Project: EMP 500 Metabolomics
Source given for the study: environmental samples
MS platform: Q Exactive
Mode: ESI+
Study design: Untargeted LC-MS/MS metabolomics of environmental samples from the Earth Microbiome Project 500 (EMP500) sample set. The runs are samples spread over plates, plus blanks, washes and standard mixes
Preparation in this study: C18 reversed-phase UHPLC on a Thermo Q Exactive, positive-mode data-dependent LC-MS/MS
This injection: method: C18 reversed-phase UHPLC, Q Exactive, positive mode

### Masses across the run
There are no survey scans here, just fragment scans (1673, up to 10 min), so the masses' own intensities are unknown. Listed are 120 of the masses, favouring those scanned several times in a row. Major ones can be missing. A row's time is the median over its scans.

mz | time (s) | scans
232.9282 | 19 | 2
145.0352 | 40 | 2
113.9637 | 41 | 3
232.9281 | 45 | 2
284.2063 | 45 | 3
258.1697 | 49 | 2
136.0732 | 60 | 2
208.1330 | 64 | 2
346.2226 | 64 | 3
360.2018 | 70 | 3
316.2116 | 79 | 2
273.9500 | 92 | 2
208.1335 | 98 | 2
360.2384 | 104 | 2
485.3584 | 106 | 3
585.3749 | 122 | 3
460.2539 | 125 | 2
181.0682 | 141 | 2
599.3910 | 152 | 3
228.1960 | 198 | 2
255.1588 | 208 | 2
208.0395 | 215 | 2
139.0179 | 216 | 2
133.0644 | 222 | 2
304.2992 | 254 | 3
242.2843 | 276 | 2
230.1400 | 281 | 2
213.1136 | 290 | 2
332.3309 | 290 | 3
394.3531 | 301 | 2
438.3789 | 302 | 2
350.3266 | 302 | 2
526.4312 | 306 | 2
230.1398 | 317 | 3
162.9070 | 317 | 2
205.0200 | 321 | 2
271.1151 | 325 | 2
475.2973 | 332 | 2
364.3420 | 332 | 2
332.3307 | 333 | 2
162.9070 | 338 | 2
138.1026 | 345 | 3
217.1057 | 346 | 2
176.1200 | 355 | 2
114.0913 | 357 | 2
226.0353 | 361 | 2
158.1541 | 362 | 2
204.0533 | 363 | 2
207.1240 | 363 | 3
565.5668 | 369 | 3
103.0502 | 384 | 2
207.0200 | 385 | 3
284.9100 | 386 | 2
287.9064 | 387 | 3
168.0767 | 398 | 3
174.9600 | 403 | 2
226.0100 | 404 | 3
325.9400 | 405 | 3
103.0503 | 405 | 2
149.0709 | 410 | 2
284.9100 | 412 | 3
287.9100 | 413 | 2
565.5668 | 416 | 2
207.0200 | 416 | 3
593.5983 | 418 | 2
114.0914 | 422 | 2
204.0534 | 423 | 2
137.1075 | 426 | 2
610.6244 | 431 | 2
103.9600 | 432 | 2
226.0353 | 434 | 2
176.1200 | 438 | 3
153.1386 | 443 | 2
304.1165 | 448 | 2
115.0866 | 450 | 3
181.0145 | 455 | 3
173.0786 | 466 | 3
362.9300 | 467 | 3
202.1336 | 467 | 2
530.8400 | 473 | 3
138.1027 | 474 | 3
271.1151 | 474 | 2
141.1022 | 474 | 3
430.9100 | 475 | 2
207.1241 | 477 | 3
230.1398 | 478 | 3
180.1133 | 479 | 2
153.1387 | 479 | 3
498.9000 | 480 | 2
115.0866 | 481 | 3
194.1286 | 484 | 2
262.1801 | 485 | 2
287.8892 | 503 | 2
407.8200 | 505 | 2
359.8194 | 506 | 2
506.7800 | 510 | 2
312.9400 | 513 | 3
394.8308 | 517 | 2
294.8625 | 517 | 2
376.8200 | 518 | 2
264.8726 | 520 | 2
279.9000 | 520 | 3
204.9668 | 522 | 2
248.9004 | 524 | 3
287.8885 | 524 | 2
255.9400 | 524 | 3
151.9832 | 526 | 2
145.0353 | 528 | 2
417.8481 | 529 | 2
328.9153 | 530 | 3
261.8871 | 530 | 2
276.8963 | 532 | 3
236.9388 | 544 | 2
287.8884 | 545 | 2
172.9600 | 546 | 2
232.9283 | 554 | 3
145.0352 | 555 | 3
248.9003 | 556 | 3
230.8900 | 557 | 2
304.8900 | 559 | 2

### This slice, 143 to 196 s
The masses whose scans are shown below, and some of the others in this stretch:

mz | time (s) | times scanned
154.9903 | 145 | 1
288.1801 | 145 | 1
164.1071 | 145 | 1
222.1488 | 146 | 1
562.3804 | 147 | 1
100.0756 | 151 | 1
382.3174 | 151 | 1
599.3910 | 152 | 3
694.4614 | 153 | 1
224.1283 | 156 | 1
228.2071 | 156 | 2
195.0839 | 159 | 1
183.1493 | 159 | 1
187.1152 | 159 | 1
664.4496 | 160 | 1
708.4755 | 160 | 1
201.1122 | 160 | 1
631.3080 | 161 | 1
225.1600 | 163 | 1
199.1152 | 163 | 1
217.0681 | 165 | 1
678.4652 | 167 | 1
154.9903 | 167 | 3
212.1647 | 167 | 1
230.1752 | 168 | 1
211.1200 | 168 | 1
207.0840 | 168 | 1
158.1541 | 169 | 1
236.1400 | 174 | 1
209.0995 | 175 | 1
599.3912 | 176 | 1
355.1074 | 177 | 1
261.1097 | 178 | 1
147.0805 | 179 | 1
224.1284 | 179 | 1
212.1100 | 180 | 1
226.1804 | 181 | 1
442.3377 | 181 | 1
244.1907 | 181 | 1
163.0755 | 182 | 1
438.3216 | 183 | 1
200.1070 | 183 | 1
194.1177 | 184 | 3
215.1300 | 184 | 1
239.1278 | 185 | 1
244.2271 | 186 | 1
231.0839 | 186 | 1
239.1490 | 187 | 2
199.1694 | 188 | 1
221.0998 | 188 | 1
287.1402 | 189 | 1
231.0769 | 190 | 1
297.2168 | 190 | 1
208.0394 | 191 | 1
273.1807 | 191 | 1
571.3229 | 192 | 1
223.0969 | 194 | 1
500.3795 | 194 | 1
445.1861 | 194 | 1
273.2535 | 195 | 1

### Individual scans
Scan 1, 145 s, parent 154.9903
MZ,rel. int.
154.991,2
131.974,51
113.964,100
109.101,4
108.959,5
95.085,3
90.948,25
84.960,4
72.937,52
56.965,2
Reads as inorganic or metal-containing ion. Confidence 0.80.

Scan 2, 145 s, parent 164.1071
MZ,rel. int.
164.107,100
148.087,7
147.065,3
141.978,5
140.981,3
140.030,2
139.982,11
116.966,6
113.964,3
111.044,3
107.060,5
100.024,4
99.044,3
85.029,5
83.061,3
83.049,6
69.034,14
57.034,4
Ion formula probably C10H14NO+.

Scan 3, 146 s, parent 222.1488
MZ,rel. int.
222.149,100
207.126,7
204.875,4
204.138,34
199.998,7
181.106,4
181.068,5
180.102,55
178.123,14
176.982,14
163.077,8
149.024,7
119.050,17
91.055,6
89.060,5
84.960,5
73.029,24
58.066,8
Composition C13H20NO2+; not identified further. Confidence 0.98.
Assigned peaks: 58.066 C3H8N+; 73.029 C3H5O2+; 91.055 C7H7+; 119.050 C8H7O+; 178.123 C11H16NO+; 180.102 C10H14NO2+; 204.138 C13H18NO+; 207.126 C12H17NO2+•; 222.149 C13H20NO2+ precursor

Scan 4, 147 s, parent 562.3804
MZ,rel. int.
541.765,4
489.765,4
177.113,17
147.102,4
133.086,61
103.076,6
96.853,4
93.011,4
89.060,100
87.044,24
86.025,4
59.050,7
Ion C25H56NO12+, likely [M+NH4]+ of C25H52O12; structure open. Confidence 0.98. Likely class: Organooxygen compounds.
Structure candidates for C25H52O12 [M+NH4]+, most likely first: CC(C)OCCOCCOCCOCCOCCOCCOCCOCCOCCOCCOCCO 6%; CCOCCOCCOCCOCCOCCOCCOCCOCCOCCOCCOCCOC 5%; CC(COCCOCCOCCOCCOCCO)OCC(C)OCC(C)OCCOCCOCCO (in silico) 4%; something else 85%
Assigned peaks: 59.050 C3H7O+; 87.044 C4H7O2+; 89.060 C4H9O2+; 103.076 C5H11O2+; 133.086 C6H13O3+; 147.102 C7H15O3+; 177.113 C8H17O4+

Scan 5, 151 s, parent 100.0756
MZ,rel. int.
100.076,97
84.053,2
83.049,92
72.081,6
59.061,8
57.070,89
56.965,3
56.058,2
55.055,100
Composition C5H10NO+; not identified further. Confidence 1.00.
Assigned peaks: 55.055 C4H7+; 57.070 C4H9+; 72.081 C4H10N+; 83.049 C5H7O+; 100.076 C5H10NO+ precursor

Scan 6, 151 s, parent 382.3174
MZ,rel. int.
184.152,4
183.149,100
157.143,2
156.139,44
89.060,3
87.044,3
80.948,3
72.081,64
Ion formula probably C20H40N5O2+. Another ion of the same compound would help confirm this. Confidence 0.82.
Assigned peaks: 72.081 C4H10N+; 156.139 C9H18NO+; 183.149 C10H19N2O+

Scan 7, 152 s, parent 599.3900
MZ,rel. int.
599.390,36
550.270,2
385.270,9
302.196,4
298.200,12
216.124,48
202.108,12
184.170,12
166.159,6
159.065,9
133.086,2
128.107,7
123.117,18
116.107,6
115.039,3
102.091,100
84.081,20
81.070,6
Fragments with one fitting formula: 166.159 C11H20N+, 159.065 C7H11O4+, 128.107 C7H14NO+, 123.117 C9H15+, 116.107 C6H14NO+, 102.091 C5H12NO+, 84.081 C5H10N+, 81.070 C6H9+. Often a marker: 84.081 (lysine or pipecolate immonium); isomers are possible. Tentative formulas, best first: C31H55N2O9+ 0.31.

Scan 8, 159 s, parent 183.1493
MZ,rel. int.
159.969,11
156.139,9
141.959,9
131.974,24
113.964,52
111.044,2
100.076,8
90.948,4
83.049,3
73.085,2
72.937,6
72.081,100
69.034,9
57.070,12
Ion C10H19N2O+, likely [M+H]+ of C10H18N2O; structure open. Confidence 0.96.
Assigned peaks: 57.070 C4H9+; 69.034 C4H5O+; 72.081 C4H10N+; 100.076 C5H10NO+; 156.139 C9H18NO+

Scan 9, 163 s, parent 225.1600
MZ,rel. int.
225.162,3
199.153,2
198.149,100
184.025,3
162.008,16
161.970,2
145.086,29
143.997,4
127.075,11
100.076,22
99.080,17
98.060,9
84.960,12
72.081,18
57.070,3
Ion formula probably C12H21N2O2+. Confidence 0.53.
Assigned peaks: 72.081 C4H10N+; 98.060 C5H8NO+; 99.080 C6H11O+; 100.076 C5H10NO+; 127.075 C7H11O2+; 198.149 C11H20NO2+; 225.162 C12H21N2O2+ precursor

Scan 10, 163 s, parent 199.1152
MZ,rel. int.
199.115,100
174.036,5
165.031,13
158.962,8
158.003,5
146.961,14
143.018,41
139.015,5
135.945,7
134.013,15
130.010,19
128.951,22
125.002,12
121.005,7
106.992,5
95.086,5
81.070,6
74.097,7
Composition C11H19OS+; not identified further. A better scan would help confirm this. Some main peaks are unassigned, so the spectrum may be mixed.

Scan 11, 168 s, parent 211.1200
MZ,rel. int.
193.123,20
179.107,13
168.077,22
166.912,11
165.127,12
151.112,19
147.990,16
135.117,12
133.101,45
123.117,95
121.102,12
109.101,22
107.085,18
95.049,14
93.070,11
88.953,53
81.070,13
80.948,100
Fragments with one fitting formula: 168.077 C7H10N3O2+, 151.112 C10H15O+, 135.117 C10H15+, 133.101 C10H13+, 121.102 C9H13+, 109.101 C8H13+, 107.085 C8H11+, 93.070 C7H9+, 81.070 C6H9+.

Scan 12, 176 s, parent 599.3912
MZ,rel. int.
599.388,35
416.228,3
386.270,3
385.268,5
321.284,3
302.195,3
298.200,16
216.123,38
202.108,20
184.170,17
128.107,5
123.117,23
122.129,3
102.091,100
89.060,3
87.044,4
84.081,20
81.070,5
Fragments with one fitting formula: 123.117 C9H15+, 102.091 C5H12NO+, 84.081 C5H10N+, 81.070 C6H9+. Often a marker: 84.081 (lysine or pipecolate immonium); isomers are possible. Tentative formulas, best first: C31H55N2O9+ 0.20.

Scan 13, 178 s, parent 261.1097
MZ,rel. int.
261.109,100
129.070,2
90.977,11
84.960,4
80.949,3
Ion formula probably C13H18NaO4+. A better scan would help confirm this.

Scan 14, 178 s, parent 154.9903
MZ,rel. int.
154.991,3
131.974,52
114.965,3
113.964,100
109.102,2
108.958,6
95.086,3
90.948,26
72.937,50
Reads as inorganic or metal-containing ion. Confidence 0.80.

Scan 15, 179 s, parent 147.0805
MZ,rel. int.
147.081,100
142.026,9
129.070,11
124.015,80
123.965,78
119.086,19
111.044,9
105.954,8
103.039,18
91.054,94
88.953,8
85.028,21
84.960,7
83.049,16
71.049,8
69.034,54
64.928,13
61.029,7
Ion formula probably C10H11O+.

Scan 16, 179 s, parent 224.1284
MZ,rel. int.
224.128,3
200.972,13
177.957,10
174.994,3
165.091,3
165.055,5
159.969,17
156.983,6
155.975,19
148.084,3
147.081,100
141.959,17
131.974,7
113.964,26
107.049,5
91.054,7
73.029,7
Ion C12H18NO3+, likely [M+NH4]+ of C12H14O3; structure open. Some main peaks are unassigned, so the spectrum may be mixed.

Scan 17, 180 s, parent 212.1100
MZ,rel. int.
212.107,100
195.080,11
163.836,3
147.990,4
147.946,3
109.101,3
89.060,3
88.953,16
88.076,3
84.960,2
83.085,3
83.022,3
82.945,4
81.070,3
Fragments with one fitting formula: 109.101 C8H13+, 88.076 C4H10NO+, 83.085 C6H11+, 81.070 C6H9+.

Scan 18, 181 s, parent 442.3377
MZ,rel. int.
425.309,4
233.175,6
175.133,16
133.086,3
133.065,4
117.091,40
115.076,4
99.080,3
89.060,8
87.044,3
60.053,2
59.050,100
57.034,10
Likely PPG (7), CC(O)COC(C)COC(C)COC(C)COC(C)COC(C)COC(C)CO (C21H44O8, [M+NH4]+). Confidence 0.85.
Structure candidates for C21H44O8 [M+NH4]+, most likely first: PPG (7), CC(O)COC(C)COC(C)COC(C)COC(C)COC(C)COC(C)CO 85%; CC(O)COCC(C)OCC(C)OCC(C)OCC(C)OCC(C)OCC(C)O 3%; something else 12%
Assigned peaks: 57.034 C3H5O+; 59.050 C3H7O+; 89.060 C4H9O2+ (piece *COC(C)CO); 115.076 C6H11O2+; 117.091 C6H13O2+; 175.133 C9H19O3+; 233.175 C12H25O4+

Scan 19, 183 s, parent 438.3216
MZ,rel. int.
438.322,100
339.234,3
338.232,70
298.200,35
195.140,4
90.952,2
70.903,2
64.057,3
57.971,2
Ion formula probably C25H44NO5+. A better scan would help confirm this. Confidence 0.80.
Assigned peaks: 298.200 C16H28NO4+; 338.232 C19H32NO4+; 438.322 C25H44NO5+ precursor

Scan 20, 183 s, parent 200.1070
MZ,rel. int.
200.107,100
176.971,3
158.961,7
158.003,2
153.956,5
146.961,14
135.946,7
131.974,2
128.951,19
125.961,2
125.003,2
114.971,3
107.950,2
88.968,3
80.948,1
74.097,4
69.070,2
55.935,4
Ion formula probably C13H14NO+. The call may need more than this one scan.

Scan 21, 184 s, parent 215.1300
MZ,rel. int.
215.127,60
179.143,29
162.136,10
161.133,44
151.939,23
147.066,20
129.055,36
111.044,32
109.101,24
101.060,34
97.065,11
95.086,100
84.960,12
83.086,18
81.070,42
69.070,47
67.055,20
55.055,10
Fragments with one fitting formula: 161.133 C12H17+, 147.066 C6H11O4+, 129.055 C6H9O3+, 109.101 C8H13+, 95.086 C7H11+, 83.086 C6H11+, 81.070 C6H9+, 69.070 C5H9+, 67.055 C5H7+, 55.055 C4H7+.

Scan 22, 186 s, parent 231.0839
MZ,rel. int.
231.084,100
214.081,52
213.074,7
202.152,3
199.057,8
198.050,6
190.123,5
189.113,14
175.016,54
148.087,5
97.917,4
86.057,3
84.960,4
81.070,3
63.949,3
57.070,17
Ion C14H15OS+, likely [M+H]+ of C14H14OS; structure open. A better scan would help confirm this. Confidence 0.82.
Assigned peaks: 57.070 C4H9+; 81.070 C6H9+; 198.050 C13H10S+•; 199.057 C13H11S+; 213.074 C14H13S+; 214.081 C14H14S+•; 231.084 C14H15OS+ precursor

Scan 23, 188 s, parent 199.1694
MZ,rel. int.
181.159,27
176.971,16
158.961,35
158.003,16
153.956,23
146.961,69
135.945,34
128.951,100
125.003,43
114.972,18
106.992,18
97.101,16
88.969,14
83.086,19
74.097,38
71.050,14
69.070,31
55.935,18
Ion C12H23O2+, likely [M+H]+ of C12H22O2; structure open. Some main peaks are unassigned, so the spectrum may be mixed.

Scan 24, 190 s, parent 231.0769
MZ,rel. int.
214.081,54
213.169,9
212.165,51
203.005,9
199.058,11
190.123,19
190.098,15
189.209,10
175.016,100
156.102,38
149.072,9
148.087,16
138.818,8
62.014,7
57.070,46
Mass differences fit C4H8 to 175.016. Fragments with one fitting formula: 156.102 C8H14NO2+, 57.070 C4H9+.

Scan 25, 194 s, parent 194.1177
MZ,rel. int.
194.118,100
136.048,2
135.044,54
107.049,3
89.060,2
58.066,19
Ion C11H16NO2+, likely [M]+ of C11H16NO2; structure open. Confidence 0.88.
Structure candidates for C11H16NO2 [M]+, most likely first: (4-carboxyphenyl)methyl-trimethylazanium, C[N+](C)(C)Cc1ccc(C(=O)O)cc1 57%; (3-carboxyphenyl)methyl-trimethylazanium, C[N+](C)(C)Cc1cccc(C(=O)O)c1 6%; something else 37%
Assigned peaks: 58.066 C3H8N+; 107.049 C7H7O+; 135.044 C8H7O2+; 194.118 C11H16NO2+ precursor

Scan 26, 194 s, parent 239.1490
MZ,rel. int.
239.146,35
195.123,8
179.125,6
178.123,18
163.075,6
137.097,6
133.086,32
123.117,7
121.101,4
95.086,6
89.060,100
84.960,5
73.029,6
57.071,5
Likely pentaethylene glycol, OCCOCCOCCOCCOCCO (C10H22O6, [M+H]+). Confidence 0.81.
Structure candidates for C10H22O6 [M+H]+, most likely first: pentaethylene glycol, OCCOCCOCCOCCOCCO 81%; something else 19%
Assigned peaks: 57.071 C4H9+; 73.029 C3H5O2+; 89.060 C4H9O2+ (piece *CCOCCO); 95.086 C7H11+; 121.101 C9H13+; 123.117 C9H15+; 133.086 C6H13O3+ (piece *CCOCCOCCO); 137.097 C9H13O+; 195.123 C8H19O5+

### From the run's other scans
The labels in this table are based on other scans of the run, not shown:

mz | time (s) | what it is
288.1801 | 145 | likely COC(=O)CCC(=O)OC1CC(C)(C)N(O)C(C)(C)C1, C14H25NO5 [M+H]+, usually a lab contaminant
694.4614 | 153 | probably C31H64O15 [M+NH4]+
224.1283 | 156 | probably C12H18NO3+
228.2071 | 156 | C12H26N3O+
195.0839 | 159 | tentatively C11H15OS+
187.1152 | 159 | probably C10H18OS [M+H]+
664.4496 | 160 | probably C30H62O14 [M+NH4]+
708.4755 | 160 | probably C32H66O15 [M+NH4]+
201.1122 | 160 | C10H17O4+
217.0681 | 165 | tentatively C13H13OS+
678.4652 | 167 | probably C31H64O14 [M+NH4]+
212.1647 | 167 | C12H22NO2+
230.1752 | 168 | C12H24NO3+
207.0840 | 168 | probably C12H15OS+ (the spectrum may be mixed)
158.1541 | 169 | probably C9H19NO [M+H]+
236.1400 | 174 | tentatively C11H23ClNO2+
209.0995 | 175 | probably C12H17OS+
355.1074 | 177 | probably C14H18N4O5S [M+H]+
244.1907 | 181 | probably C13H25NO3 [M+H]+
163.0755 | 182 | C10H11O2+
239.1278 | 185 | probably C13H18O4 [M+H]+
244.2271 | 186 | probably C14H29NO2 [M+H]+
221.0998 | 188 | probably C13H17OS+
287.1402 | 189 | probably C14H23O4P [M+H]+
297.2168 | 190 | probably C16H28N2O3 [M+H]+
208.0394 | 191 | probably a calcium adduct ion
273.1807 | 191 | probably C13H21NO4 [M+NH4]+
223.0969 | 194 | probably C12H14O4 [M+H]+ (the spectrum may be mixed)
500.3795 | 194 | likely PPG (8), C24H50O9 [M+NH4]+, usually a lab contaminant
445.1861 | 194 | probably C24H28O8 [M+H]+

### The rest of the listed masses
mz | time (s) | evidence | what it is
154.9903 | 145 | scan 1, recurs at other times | probably an inorganic or metal-containing ion (perhaps background, or a peak's tail)
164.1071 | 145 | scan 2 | tentatively C10H14NO+
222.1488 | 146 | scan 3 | C13H20NO2+
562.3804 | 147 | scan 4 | probably C25H52O12 [M+NH4]+
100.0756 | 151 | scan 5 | C5H10NO+
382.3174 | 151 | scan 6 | tentatively C20H40N5O2+
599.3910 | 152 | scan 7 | unknown
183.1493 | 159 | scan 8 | probably C10H18N2O [M+H]+
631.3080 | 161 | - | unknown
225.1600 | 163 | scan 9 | tentatively C12H21N2O2+
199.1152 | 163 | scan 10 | probably C11H19OS+ (the spectrum may be mixed)
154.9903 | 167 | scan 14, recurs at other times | probably an inorganic or metal-containing ion (perhaps background, or a peak's tail)
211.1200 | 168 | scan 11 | unknown
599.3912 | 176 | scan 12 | unknown
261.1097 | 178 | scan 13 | tentatively C13H18NaO4+
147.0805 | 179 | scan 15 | tentatively C10H11O+
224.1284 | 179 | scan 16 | probably C12H14O3 [M+NH4]+ (the spectrum may be mixed)
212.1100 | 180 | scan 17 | unknown
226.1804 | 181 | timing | probably [M+H-H2O]+ of the molecule that gives 244.1907 (C13H25NO3)
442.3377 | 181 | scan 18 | likely PPG (7), C21H44O8 [M+NH4]+, usually a lab contaminant
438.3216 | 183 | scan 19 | tentatively C25H44NO5+
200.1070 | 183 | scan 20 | tentatively C13H14NO+
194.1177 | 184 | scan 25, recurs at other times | probably C11H16NO2 [M]+ (perhaps background, or a peak's tail)
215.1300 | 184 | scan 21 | unknown
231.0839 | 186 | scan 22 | probably C14H14OS [M+H]+
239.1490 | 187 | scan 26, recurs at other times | likely pentaethylene glycol, C10H22O6 [M+H]+, usually a lab contaminant (perhaps background, or a peak's tail)
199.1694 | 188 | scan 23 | probably C12H22O2 [M+H]+ (the spectrum may be mixed)
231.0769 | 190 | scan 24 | unknown
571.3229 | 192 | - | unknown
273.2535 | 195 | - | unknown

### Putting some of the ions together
- At 181 s, 2 masses probably come from one molecule, C13H25NO3: 244.1907 [M+H]+ and 226.1804 [M+H-H2O]+.